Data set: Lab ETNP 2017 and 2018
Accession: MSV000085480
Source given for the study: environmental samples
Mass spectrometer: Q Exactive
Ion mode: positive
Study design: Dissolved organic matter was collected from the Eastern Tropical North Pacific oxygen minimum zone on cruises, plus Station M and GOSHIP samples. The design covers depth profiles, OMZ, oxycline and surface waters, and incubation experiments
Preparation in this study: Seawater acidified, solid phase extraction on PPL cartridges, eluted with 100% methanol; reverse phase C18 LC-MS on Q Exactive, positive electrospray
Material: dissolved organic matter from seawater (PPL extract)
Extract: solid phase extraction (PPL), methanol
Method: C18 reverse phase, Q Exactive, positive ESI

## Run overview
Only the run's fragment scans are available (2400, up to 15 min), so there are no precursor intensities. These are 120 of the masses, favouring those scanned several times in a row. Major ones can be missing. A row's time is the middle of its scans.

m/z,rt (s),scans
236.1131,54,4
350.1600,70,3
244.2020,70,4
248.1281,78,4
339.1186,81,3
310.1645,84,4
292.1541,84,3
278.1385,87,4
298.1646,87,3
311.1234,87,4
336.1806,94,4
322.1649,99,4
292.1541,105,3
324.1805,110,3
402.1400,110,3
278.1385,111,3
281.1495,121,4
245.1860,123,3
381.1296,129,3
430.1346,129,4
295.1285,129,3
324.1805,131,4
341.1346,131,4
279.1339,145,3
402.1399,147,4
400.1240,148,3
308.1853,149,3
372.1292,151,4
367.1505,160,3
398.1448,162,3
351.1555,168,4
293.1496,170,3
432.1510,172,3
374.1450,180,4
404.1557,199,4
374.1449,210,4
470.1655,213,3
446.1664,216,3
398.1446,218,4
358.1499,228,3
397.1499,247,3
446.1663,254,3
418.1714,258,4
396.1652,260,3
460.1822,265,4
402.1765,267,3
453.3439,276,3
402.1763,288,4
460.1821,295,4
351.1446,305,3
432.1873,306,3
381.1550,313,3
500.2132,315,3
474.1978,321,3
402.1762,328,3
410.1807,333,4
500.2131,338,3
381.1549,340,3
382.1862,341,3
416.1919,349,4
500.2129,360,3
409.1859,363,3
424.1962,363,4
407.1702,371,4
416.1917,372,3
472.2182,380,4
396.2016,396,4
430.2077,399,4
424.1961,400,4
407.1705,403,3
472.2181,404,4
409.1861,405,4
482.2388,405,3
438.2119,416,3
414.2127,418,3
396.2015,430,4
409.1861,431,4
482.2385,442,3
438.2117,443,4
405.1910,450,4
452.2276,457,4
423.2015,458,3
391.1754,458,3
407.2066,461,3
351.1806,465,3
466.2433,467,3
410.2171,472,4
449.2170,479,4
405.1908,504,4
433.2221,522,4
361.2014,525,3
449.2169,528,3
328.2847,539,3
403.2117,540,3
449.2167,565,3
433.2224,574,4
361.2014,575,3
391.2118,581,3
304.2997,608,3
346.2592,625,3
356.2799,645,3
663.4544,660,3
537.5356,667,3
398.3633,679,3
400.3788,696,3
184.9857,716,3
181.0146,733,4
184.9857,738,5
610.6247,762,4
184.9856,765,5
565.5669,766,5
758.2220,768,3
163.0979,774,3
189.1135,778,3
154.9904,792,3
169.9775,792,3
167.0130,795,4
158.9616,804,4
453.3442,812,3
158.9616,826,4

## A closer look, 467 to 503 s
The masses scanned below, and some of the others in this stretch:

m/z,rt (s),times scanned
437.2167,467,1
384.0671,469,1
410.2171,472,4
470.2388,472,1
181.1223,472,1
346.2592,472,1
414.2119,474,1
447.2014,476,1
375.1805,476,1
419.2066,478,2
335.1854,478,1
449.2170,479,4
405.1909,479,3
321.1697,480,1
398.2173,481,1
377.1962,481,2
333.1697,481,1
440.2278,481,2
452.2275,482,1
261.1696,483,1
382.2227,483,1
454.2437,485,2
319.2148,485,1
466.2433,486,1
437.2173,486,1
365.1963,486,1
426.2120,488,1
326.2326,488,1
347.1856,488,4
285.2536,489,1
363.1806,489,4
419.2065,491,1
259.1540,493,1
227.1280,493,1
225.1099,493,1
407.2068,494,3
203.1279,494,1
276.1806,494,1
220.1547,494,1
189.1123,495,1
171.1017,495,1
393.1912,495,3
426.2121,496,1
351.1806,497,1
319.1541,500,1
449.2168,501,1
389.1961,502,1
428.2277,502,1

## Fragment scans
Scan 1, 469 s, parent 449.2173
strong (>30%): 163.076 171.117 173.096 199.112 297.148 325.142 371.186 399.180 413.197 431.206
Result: Ion C24H33O8+, likely [M+H]+ of C24H32O8; structure open.
Peaks: 163.076 C10H11O2+; 171.117 C13H15+; 173.096 C12H13O+; 199.112 C14H15O+; 297.148 C19H21O3+; 371.186 C22H27O5+ loss of C2H6O3; 399.180 C23H27O6+; 413.197 C24H29O6+ loss of 2 H2O; 431.206 C24H31O7+ loss of H2O

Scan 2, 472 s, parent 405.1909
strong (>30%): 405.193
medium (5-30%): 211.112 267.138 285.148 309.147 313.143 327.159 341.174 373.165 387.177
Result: Ion C22H29O7+, likely [M+H]+ of C22H28O7; structure open.
Peaks: 211.112 C15H15O+; 267.138 C18H19O2+; 285.148 C18H21O3+; 313.143 C19H21O4+ loss of C3H8O3; 327.159 C20H23O4+ loss of C2H6O3; 341.174 C21H25O4+ loss of CH2O2 + H2O; 373.165 C21H25O6+ loss of CH4O; 405.193 C22H29O7+ (precursor)

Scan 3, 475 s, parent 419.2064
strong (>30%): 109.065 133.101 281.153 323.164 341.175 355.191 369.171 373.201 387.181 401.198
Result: Ion formula C23H31O7+; adduct and structure open.
Peaks: 109.065 C7H9O+; 133.101 C10H13+; 281.153 C19H21O2+; 323.164 C21H23O3+; 341.175 C21H25O4+ loss of C2H6O3; 355.191 C22H27O4+ loss of CH2O2 + H2O; 369.171 C22H25O5+; 373.201 C22H29O5+ loss of CH2O2; 387.181 C22H27O6+ loss of CH4O

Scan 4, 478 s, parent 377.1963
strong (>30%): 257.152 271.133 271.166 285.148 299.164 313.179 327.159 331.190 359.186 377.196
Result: Ion C21H29O6+, likely [M+H]+ of C21H28O6; structure open.
Peaks: 271.133 C17H19O3+; 285.148 C18H21O3+ loss of C3H8O3; 299.164 C19H23O3+ loss of C2H6O3; 313.179 C20H25O3+ loss of CH2O2 + H2O; 327.159 C20H23O4+; 331.190 C20H27O4+ loss of CH2O2; 359.186 C21H27O5+ loss of H2O; 377.196 C21H29O6+ (precursor)

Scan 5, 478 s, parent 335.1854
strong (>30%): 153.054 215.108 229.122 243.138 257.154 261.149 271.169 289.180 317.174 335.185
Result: Ion formula C19H27O5+; adduct and structure open.
Peaks: 153.054 C8H9O3+; 229.122 C15H17O2+; 243.138 C16H19O2+ loss of C3H8O3; 257.154 C17H21O2+ loss of C2H6O3; 261.149 C16H21O3+ loss of C3H6O2; 271.169 C18H23O2+ loss of CH2O2 + H2O; 289.180 C18H25O3+ loss of CH2O2; 317.174 C19H25O4+ loss of H2O; 335.185 C19H27O5+ (precursor)

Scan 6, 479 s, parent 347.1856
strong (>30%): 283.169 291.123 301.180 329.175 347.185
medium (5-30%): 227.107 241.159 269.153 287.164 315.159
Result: Ion formula C20H27O5+; adduct and structure open.
Peaks: 227.107 C15H15O2+; 241.159 C17H21O+; 269.153 C18H21O2+ loss of C2H6O3; 283.169 C19H23O2+ loss of CH2O2 + H2O; 287.164 C18H23O3+ loss of C2H4O2; 291.123 C16H19O5+ loss of C4H8; 301.180 C19H25O3+ loss of CH2O2; 315.159 C19H23O4+ loss of CH4O; 329.175 C20H25O4+ loss of H2O; 347.185 C20H27O5+ (precursor)

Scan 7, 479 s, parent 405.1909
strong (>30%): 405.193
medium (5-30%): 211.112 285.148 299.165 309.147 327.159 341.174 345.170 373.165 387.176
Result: Ion C22H29O7+, likely [M+H]+ of C22H28O7; structure open.
Peaks: 211.112 C15H15O+; 285.148 C18H21O3+; 299.165 C19H23O3+; 327.159 C20H23O4+ loss of C2H6O3; 341.174 C21H25O4+ loss of CH2O2 + H2O; 345.170 C20H25O5+ loss of C2H4O2; 373.165 C21H25O6+ loss of CH4O; 405.193 C22H29O7+ (precursor)

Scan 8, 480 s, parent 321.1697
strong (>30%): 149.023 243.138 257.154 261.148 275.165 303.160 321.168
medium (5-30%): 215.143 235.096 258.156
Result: Ion formula C18H25O5+; adduct and structure open.
Peaks: 149.023 C8H5O3+; 215.143 C15H19O+; 235.096 C13H15O4+ loss of C5H10O; 243.138 C16H19O2+ loss of C2H6O3; 257.154 C17H21O2+ loss of CH2O2 + H2O; 261.148 C16H21O3+ loss of C2H4O2; 275.165 C17H23O3+ loss of CH2O2; 303.160 C18H23O4+ loss of H2O; 321.168 C18H25O5+ (precursor)

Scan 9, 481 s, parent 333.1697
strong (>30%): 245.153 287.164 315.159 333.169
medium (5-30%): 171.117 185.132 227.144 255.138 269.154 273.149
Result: Ion formula C19H25O5+; adduct and structure open.
Peaks: 171.117 C13H15+; 185.132 C14H17+; 227.144 C16H19O+; 245.153 C16H21O2+ loss of C3H4O3; 255.138 C17H19O2+ loss of C2H6O3; 269.154 C18H21O2+ loss of CH2O2 + H2O; 273.149 C17H21O3+ loss of C2H4O2; 287.164 C18H23O3+ loss of CH2O2; 315.159 C19H23O4+ loss of H2O; 333.169 C19H25O5+ (precursor)

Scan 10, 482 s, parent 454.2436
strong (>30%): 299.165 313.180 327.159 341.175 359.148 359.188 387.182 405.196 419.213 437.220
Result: Ion formula C23H36NO8+; adduct and structure open.
Peaks: 313.180 C20H25O3+; 327.159 C20H23O4+; 341.175 C21H25O4+; 359.148 C20H23O6+

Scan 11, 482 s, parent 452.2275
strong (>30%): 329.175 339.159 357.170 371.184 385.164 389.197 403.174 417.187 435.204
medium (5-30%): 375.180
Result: Ion C23H34NO8+, likely [M+NH4]+ of C23H30O8; structure open.
Peaks: 329.175 C20H25O4+; 339.159 C21H23O4+; 357.170 C21H25O5+; 375.180 C21H27O6+ loss of C2H7NO2; 385.164 C22H25O6+; 389.197 C22H29O6+ loss of CH5NO2; 403.174 C22H27O7+

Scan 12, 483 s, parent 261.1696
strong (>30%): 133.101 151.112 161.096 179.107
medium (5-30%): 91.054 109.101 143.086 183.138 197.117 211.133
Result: Ion C13H25O5+, likely [M+H]+ of C13H24O5; structure open.
Peaks: 91.054 C7H7+; 109.101 C8H13+; 133.101 C10H13+; 143.086 C11H11+; 151.112 C10H15O+; 161.096 C11H13O+; 179.107 C11H15O2+; 183.138 C11H19O2+ loss of C2H6O3; 197.117 C11H17O3+; 211.133 C12H19O3+

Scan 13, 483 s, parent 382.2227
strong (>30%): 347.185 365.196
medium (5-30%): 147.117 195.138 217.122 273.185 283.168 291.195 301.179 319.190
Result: Ion C20H32NO6+, likely [M+NH4]+ of C20H28O6; structure open.
Peaks: 147.117 C11H15+; 195.138 C12H19O2+; 217.122 C14H17O2+; 273.185 C18H25O2+; 283.168 C19H23O2+; 291.195 C18H27O3+ loss of C2H5NO3; 301.179 C19H25O3+; 319.190 C19H27O4+ loss of CH5NO2; 347.185 C20H27O5+ loss of H2O + NH3; 365.196 C20H29O6+ loss of NH3

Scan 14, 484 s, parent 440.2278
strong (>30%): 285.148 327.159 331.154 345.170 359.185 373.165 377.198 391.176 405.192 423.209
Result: Ion C22H34NO8+, likely [M+NH4]+ of C22H30O8; structure open.
Peaks: 327.159 C20H23O4+; 331.154 C19H23O5+; 345.170 C20H25O5+; 359.185 C21H27O5+; 373.165 C21H25O6+; 391.176 C21H27O7+

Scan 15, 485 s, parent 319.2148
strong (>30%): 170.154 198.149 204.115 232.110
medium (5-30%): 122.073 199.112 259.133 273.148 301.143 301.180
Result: Fragments with one fitting formula: 170.154 C10H20NO+.

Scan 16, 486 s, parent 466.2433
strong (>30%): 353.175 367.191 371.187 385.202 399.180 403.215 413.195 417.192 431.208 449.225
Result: Ion C24H36NO8+, likely [M+NH4]+ of C24H32O8; structure open.
Peaks: 353.175 C22H25O4+; 367.191 C23H27O4+; 385.202 C23H29O5+; 399.180 C23H27O6+; 413.195 C24H29O6+ loss of 2 H2O + NH3; 417.192 C23H29O7+

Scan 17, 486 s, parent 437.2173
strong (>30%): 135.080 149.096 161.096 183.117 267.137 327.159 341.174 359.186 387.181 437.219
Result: Tentative composition C23H33O8+.
Peaks: 135.080 C9H11O+; 149.096 C10H13O+; 161.096 C11H13O+; 183.117 C14H15+; 327.159 C20H23O4+; 341.174 C21H25O4+; 359.186 C21H27O5+ loss of C2H6O3; 387.181 C22H27O6+; 437.219 C23H33O8+ (precursor)

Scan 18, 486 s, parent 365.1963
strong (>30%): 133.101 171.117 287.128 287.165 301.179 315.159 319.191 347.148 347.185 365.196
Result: Comes out with scan 13, and together they fit one molecule, C20H28O6, as [M+NH4]+ there and [M+H]+ here. That would make the ion C20H29O6+.
Peaks: 133.101 C10H13+; 171.117 C13H15+; 287.128 C17H19O4+; 287.165 C18H23O3+ loss of C2H6O3; 315.159 C19H23O4+; 319.191 C19H27O4+ loss of CH2O2; 347.185 C20H27O5+ loss of H2O; 365.196 C20H29O6+ (precursor)

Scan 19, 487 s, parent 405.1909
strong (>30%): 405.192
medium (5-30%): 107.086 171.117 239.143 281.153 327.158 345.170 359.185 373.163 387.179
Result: Ion C22H29O7+, likely [M+H]+ of C22H28O7; structure open.
Peaks: 107.086 C8H11+; 171.117 C13H15+; 239.143 C17H19O+; 281.153 C19H21O2+; 327.158 C20H23O4+ loss of C2H6O3; 345.170 C20H25O5+ loss of C2H4O2; 359.185 C21H27O5+ loss of CH2O2; 387.179 C22H27O6+ loss of H2O; 405.192 C22H29O7+ (precursor)

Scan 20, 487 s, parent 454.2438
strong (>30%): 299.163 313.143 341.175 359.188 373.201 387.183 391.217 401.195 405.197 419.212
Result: Tentative composition C23H36NO8+.

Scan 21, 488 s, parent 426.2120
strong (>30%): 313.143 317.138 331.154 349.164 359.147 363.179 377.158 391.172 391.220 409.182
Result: Ion C21H32NO8+, likely [M+NH4]+ of C21H28O8; structure open.
Peaks: 313.143 C19H21O4+; 317.138 C18H21O5+; 331.154 C19H23O5+; 349.164 C19H25O6+ loss of C2H7NO2; 363.179 C20H27O6+ loss of CH5NO2; 377.158 C20H25O7+

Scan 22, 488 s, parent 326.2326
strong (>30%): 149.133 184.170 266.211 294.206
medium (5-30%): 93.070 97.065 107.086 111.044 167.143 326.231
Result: Ion formula C18H32NO4+; adduct and structure open.
Peaks: 93.070 C7H9+; 97.065 C6H9O+; 107.086 C8H11+; 111.044 C6H7O2+; 149.133 C11H17+; 167.143 C11H19O+; 184.170 C11H22NO+; 266.211 C16H28NO2+ loss of C2H4O2; 294.206 C17H28NO3+ loss of CH4O; 326.231 C18H32NO4+ (precursor)

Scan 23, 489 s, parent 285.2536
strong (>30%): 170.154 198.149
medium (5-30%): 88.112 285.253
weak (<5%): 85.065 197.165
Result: [M+H]+ of C16H32N2O2; best candidate, uncertain: N,N'-dipentylhexanediamide, CCCCCNC(=O)CCCCC(=O)NCCCCC. Class: Fatty Acyls.
Peaks: 88.112 C5H14N+; 170.154 C10H20NO+; 197.165 C11H21N2O+ loss of C5H12O; 198.149 C11H20NO2+ loss of C5H13N; 285.253 C16H33N2O2+ (precursor)
Chance of each structure for C16H32N2O2 [M+H]+: N,N'-dipentylhexanediamide, CCCCCNC(=O)CCCCC(=O)NCCCCC, p=0.59; N,N'-bis(3-methylbutyl)hexanediamide, CC(C)CCNC(=O)CCCCC(=O)NCCC(C)C, p=0.06; other, p=0.35

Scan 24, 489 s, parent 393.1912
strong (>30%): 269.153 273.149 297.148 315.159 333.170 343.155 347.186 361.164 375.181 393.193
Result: Ion C21H29O7+, likely [M+H]+ of C21H28O7; structure open. This scan alone may not settle the call.
Peaks: 269.153 C18H21O2+; 273.149 C17H21O3+; 297.148 C19H21O3+; 315.159 C19H23O4+ loss of C2H6O3; 333.170 C19H25O5+ loss of C2H4O2; 343.155 C20H23O5+; 347.186 C20H27O5+ loss of CH2O2; 361.164 C20H25O6+ loss of CH4O; 375.181 C21H27O6+ loss of H2O; 393.193 C21H29O7+ (precursor)

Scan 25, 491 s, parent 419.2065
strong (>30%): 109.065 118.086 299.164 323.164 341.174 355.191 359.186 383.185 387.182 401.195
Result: Ion formula C23H31O7+; adduct and structure open.
Peaks: 109.065 C7H9O+; 299.164 C19H23O3+; 323.164 C21H23O3+; 341.174 C21H25O4+ loss of C2H6O3; 355.191 C22H27O4+ loss of CH2O2 + H2O; 359.186 C21H27O5+ loss of C2H4O2; 383.185 C23H27O5+ loss of 2 H2O; 387.182 C22H27O6+ loss of CH4O; 401.195 C23H29O6+ loss of H2O

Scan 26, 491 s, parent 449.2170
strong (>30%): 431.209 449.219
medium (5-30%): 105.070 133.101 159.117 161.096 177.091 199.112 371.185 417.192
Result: Ion formula C24H33O8+; adduct and structure open.
Peaks: 105.070 C8H9+; 133.101 C10H13+; 159.117 C12H15+; 161.096 C11H13O+; 177.091 C11H13O2+; 199.112 C14H15O+; 371.185 C22H27O5+ loss of C2H6O3; 417.192 C23H29O7+ loss of CH4O; 449.219 C24H33O8+ (precursor)

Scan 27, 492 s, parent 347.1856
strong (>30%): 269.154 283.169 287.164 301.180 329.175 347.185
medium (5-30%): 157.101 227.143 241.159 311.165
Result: Ion formula C20H27O5+; adduct and structure open.
Peaks: 157.101 C12H13+; 227.143 C16H19O+; 241.159 C17H21O+; 269.154 C18H21O2+ loss of C2H6O3; 283.169 C19H23O2+ loss of CH2O2 + H2O; 287.164 C18H23O3+ loss of C2H4O2; 301.180 C19H25O3+ loss of CH2O2; 311.165 C20H23O3+ loss of 2 H2O; 329.175 C20H25O4+ loss of H2O; 347.185 C20H27O5+ (precursor)

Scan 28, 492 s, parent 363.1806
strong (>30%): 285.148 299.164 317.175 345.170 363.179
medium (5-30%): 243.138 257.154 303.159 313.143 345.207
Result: Ion formula C20H27O6+; adduct and structure open.
Peaks: 243.138 C16H19O2+; 257.154 C17H21O2+; 285.148 C18H21O3+ loss of C2H6O3; 299.164 C19H23O3+ loss of CH2O2 + H2O; 303.159 C18H23O4+ loss of C2H4O2; 313.143 C19H21O4+; 317.175 C19H25O4+ loss of CH2O2; 345.170 C20H25O5+ loss of H2O; 363.179 C20H27O6+ (precursor)

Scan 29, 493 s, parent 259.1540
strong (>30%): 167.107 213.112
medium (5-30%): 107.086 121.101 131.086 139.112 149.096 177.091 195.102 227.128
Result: Tentatively dimethyl 4-oxoundecanedioate, COC(=O)CCCCCCC(=O)CCC(=O)OC or a related isomer (C13H22O5, [M+H]+).
Peaks: 107.086 C8H11+; 121.101 C9H13+; 131.086 C10H11+; 139.112 C9H15O+; 149.096 C10H13O+; 167.107 C10H15O2+ loss of C3H8O3; 177.091 C11H13O2+; 195.102 C11H15O3+; 213.112 C11H17O4+ loss of C2H6O; 227.128 C12H19O4+ loss of CH4O
Chance of each structure for C13H22O5 [M+H]+: dimethyl 4-oxoundecanedioate, COC(=O)CCCCCCC(=O)CCC(=O)OC, p=0.14; other, p=0.86

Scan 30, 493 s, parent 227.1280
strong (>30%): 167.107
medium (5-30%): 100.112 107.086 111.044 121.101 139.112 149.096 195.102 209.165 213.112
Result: Ion C12H19O4+, likely [M+H]+ of C12H18O4; structure open.
Peaks: 107.086 C8H11+; 111.044 C6H7O2+; 121.101 C9H13+; 139.112 C9H15O+ loss of C3H4O3; 149.096 C10H13O+ loss of C2H6O3; 167.107 C10H15O2+ loss of C2H4O2; 195.102 C11H15O3+ loss of CH4O; 213.112 C11H17O4+ loss of CH2

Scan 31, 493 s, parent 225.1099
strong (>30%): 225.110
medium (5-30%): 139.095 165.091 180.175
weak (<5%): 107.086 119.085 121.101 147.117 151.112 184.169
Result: Tentative composition C10H18NaO4+. This scan alone may not settle the call.

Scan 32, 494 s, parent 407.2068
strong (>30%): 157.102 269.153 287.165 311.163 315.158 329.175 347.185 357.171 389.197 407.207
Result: Ion C22H31O7+, likely [M+H]+ of C22H30O7; structure open.
Peaks: 157.102 C12H13+; 269.153 C18H21O2+; 287.165 C18H23O3+; 311.163 C20H23O3+; 315.158 C19H23O4+ loss of C3H8O3; 329.175 C20H25O4+ loss of C2H6O3; 347.185 C20H27O5+ loss of C2H4O2; 357.171 C21H25O5+; 389.197 C22H29O6+ loss of H2O; 407.207 C22H31O7+ (precursor)
Chance of each structure for C22H30O7 [M+H]+: COC1=C(C)C2(O)CC(=O)OC3CC4C(C)CC(O)C(=O)C4(C)C(C)(C1=O)C32C, p=0.06; Picrasin E, COC1=CC(C)C2CC3OC(=O)CC4(O)C(C)C5OCOC5C(C2(C)C1=O)C34C, p=0.04; other, p=0.90

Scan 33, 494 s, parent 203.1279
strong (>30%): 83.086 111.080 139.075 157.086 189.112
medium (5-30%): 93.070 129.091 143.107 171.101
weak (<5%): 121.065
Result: Ion C10H19O4+, likely [M+H]+ of C10H18O4; structure open. Class: Fatty Acyls.
Peaks: 83.086 C6H11+; 93.070 C7H9+; 111.080 C7H11O+ loss of C3H8O3; 121.065 C8H9O+; 129.091 C7H13O2+ loss of C3H6O2; 139.075 C8H11O2+; 143.107 C8H15O2+ loss of C2H4O2; 157.086 C8H13O3+ loss of C2H6O; 171.101 C9H15O3+ loss of CH4O; 189.112 C9H17O4+ loss of CH2
Chance of each structure for C10H18O4 [M+H]+: 8-ethoxy-8-oxooctanoic acid, CCOC(=O)CCCCCCC(=O)O, p=0.18; Dimethyl suberate, COC(=O)CCCCCCC(=O)OC, p=0.13; Sebacic acid, O=C(O)CCCCCCCCC(=O)O, p=0.09; COC(=O)CCCCCCCC(=O)O, p=0.08; other, p=0.52

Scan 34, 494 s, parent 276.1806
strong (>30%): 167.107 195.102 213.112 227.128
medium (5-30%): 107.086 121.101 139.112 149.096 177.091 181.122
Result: Elutes with scan 29, and the two masses fit one molecule, C13H22O5, as [M+H]+ there and [M+NH4]+ here. So this ion is probably C13H26NO5+.
Peaks: 107.086 C8H11+; 121.101 C9H13+; 139.112 C9H15O+; 149.096 C10H13O+; 167.107 C10H15O2+; 177.091 C11H13O2+; 181.122 C11H17O2+; 195.102 C11H15O3+; 213.112 C11H17O4+; 227.128 C12H19O4+

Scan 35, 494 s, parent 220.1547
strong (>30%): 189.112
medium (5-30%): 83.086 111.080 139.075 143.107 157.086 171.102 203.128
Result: Comes out with scan 33, and together they fit one molecule, C10H18O4, as [M+H]+ there and [M+NH4]+ here. So this ion is probably C10H22NO4+.
Peaks: 83.086 C6H11+; 111.080 C7H11O+; 139.075 C8H11O2+; 143.107 C8H15O2+ loss of C2H7NO2; 157.086 C8H13O3+; 171.102 C9H15O3+; 189.112 C9H17O4+ loss of CH5N; 203.128 C10H19O4+ loss of NH3
Chance of each structure for C10H18O4 [M+NH4]+: Dimethyl suberate, COC(=O)CCCCCCC(=O)OC, p=0.43; COC(=O)CCCCCCCC(=O)O, p=0.04; Sebacic acid, O=C(O)CCCCCCCCC(=O)O, p=0.03; other, p=0.50

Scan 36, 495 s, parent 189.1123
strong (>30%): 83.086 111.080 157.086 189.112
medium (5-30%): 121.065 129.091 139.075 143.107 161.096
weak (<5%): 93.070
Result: Ion formula C9H17O4+; adduct and structure open.
Peaks: 83.086 C6H11+; 93.070 C7H9+; 111.080 C7H11O+ loss of C2H6O3; 121.065 C8H9O+; 129.091 C7H13O2+ loss of C2H4O2; 139.075 C8H11O2+; 143.107 C8H15O2+ loss of CH2O2; 157.086 C8H13O3+ loss of CH4O; 189.112 C9H17O4+ (precursor)

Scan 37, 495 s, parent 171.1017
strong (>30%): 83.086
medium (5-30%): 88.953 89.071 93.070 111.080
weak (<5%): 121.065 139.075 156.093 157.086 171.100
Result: Ion formula C9H15O3+; adduct and structure open.
Peaks: 83.086 C6H11+ loss of C3H4O3; 93.070 C7H9+ loss of C2H6O3; 111.080 C7H11O+ loss of C2H4O2; 121.065 C8H9O+; 171.100 C9H15O3+ (precursor)

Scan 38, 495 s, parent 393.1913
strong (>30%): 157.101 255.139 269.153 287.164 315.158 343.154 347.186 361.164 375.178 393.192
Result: Ion C21H29O7+, likely [M+H]+ of C21H28O7; structure open.
Peaks: 157.101 C12H13+; 255.139 C17H19O2+; 269.153 C18H21O2+; 287.164 C18H23O3+; 315.158 C19H23O4+ loss of C2H6O3; 343.154 C20H23O5+; 347.186 C20H27O5+ loss of CH2O2; 361.164 C20H25O6+ loss of CH4O; 393.192 C21H29O7+ (precursor)

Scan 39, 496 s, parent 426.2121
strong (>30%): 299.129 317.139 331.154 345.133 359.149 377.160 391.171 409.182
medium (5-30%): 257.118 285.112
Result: Ion C21H32NO8+, likely [M+NH4]+ of C21H28O8; structure open.
Peaks: 299.129 C18H19O4+; 317.139 C18H21O5+; 331.154 C19H23O5+; 345.133 C19H21O6+; 359.149 C20H23O6+; 377.160 C20H25O7+

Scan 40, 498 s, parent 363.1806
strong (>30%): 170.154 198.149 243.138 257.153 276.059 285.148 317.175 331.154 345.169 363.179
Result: Ion C20H27O6+, likely [M+H]+ of C20H26O6; structure open.
Peaks: 243.138 C16H19O2+; 257.153 C17H21O2+; 285.148 C18H21O3+ loss of C2H6O3; 317.175 C19H25O4+ loss of CH2O2; 331.154 C19H23O5+ loss of CH4O; 345.169 C20H25O5+ loss of H2O; 363.179 C20H27O6+ (precursor)

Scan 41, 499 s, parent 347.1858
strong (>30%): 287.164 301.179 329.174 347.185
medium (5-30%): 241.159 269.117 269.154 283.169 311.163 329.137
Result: Ion formula C20H27O5+; adduct and structure open.
Peaks: 241.159 C17H21O+; 269.117 C17H17O3+; 269.154 C18H21O2+ loss of C2H6O3; 283.169 C19H23O2+ loss of CH2O2 + H2O; 287.164 C18H23O3+ loss of C2H4O2; 301.179 C19H25O3+ loss of CH2O2; 311.163 C20H23O3+ loss of 2 H2O; 329.174 C20H25O4+ loss of H2O; 347.185 C20H27O5+ (precursor)

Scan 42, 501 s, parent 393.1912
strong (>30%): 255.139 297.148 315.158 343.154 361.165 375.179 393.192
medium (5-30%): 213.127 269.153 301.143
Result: Ion formula C21H29O7+; adduct and structure open.
Peaks: 213.127 C15H17O+; 255.139 C17H19O2+; 269.153 C18H21O2+; 297.148 C19H21O3+; 301.143 C18H21O4+ loss of C3H8O3; 315.158 C19H23O4+ loss of C2H6O3; 343.154 C20H23O5+; 361.165 C20H25O6+ loss of CH4O; 375.179 C21H27O6+ loss of H2O; 393.192 C21H29O7+ (precursor)

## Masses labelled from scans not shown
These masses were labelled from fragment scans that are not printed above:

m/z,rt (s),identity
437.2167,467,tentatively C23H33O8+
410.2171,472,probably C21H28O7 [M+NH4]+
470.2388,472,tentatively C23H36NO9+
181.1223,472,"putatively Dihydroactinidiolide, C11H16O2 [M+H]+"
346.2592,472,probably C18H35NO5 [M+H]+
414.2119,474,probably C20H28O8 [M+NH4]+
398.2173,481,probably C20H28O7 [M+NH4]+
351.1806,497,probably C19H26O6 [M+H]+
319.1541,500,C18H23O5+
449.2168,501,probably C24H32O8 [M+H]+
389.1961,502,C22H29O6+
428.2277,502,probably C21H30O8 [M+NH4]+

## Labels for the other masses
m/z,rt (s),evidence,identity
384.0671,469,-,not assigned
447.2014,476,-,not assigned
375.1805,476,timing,probably [M+H-H2O]+ of the molecule that gives 410.2171 (C21H28O7)
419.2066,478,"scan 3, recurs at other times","C23H31O7+ (perhaps background, or a peak's tail)"
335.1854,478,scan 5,C19H27O5+
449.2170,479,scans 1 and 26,probably C24H32O8 [M+H]+
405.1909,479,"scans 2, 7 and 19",probably C22H28O7 [M+H]+
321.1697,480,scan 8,C18H25O5+
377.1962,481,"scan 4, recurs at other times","probably C21H28O6 [M+H]+ (perhaps background, or a peak's tail)"
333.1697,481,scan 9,C19H25O5+
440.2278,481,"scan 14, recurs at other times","probably C22H30O8 [M+NH4]+ (perhaps background, or a peak's tail)"
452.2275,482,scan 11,probably C23H30O8 [M+NH4]+
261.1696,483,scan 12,probably C13H24O5 [M+H]+
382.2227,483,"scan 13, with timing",probably [M+NH4]+ of the molecule that gives 365.1963 (C20H28O6)
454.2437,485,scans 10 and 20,C23H36NO8+
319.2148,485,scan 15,not assigned
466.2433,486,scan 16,probably C24H32O8 [M+NH4]+
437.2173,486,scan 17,tentatively C23H33O8+
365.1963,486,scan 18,probably C20H28O6 [M+H]+
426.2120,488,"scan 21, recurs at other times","probably C21H28O8 [M+NH4]+ (perhaps background, or a peak's tail)"
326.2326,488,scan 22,C18H32NO4+
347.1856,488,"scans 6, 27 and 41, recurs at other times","C20H27O5+ (perhaps background, or a peak's tail)"
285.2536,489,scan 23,"tentatively N,N'-dipentylhexanediamide, C16H32N2O2 [M+H]+, usually a lab contaminant"
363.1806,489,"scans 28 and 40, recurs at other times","probably C20H26O6 [M+H]+ (perhaps background, or a peak's tail)"
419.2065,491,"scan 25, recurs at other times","C23H31O7+ (perhaps background, or a peak's tail)"
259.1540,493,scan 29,"tentatively dimethyl 4-oxoundecanedioate or an isomer, C13H22O5 [M+H]+"
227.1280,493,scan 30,probably C12H18O4 [M+H]+
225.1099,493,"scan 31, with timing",probably [M+Na]+ of the molecule that gives 203.1279 (C10H18O4)
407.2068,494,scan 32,probably C22H30O7 [M+H]+
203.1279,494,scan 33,probably C10H18O4 [M+H]+
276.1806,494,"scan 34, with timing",probably [M+NH4]+ of the molecule that gives 259.1540 (tentatively dimethyl 4-oxoundecanedioate or an isomer)
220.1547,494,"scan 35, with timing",probably [M+NH4]+ of the molecule that gives 203.1279 (C10H18O4)
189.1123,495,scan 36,C9H17O4+
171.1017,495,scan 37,C9H15O3+
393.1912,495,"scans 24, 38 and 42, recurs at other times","probably C21H28O7 [M+H]+ (perhaps background, or a peak's tail)"
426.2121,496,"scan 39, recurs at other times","probably C21H28O8 [M+NH4]+ (perhaps background, or a peak's tail)"

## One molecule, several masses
- At 472 s, 2 masses probably come from one molecule, C21H28O7: 410.2171 [M+NH4]+ and 375.1805 [M+H-H2O]+.
- At 486 s, 2 masses probably come from one molecule, C20H28O6: 365.1963 [M+H]+ and 382.2227 [M+NH4]+.
- At 493 s, 2 masses probably come from one molecule, tentatively dimethyl 4-oxoundecanedioate or an isomer (C13H22O5): 259.1540 [M+H]+ and 276.1806 [M+NH4]+.
- At 494 s, 3 masses probably come from one molecule, C10H18O4: 203.1279 [M+H]+, 225.1099 [M+Na]+ and 220.1547 [M+NH4]+.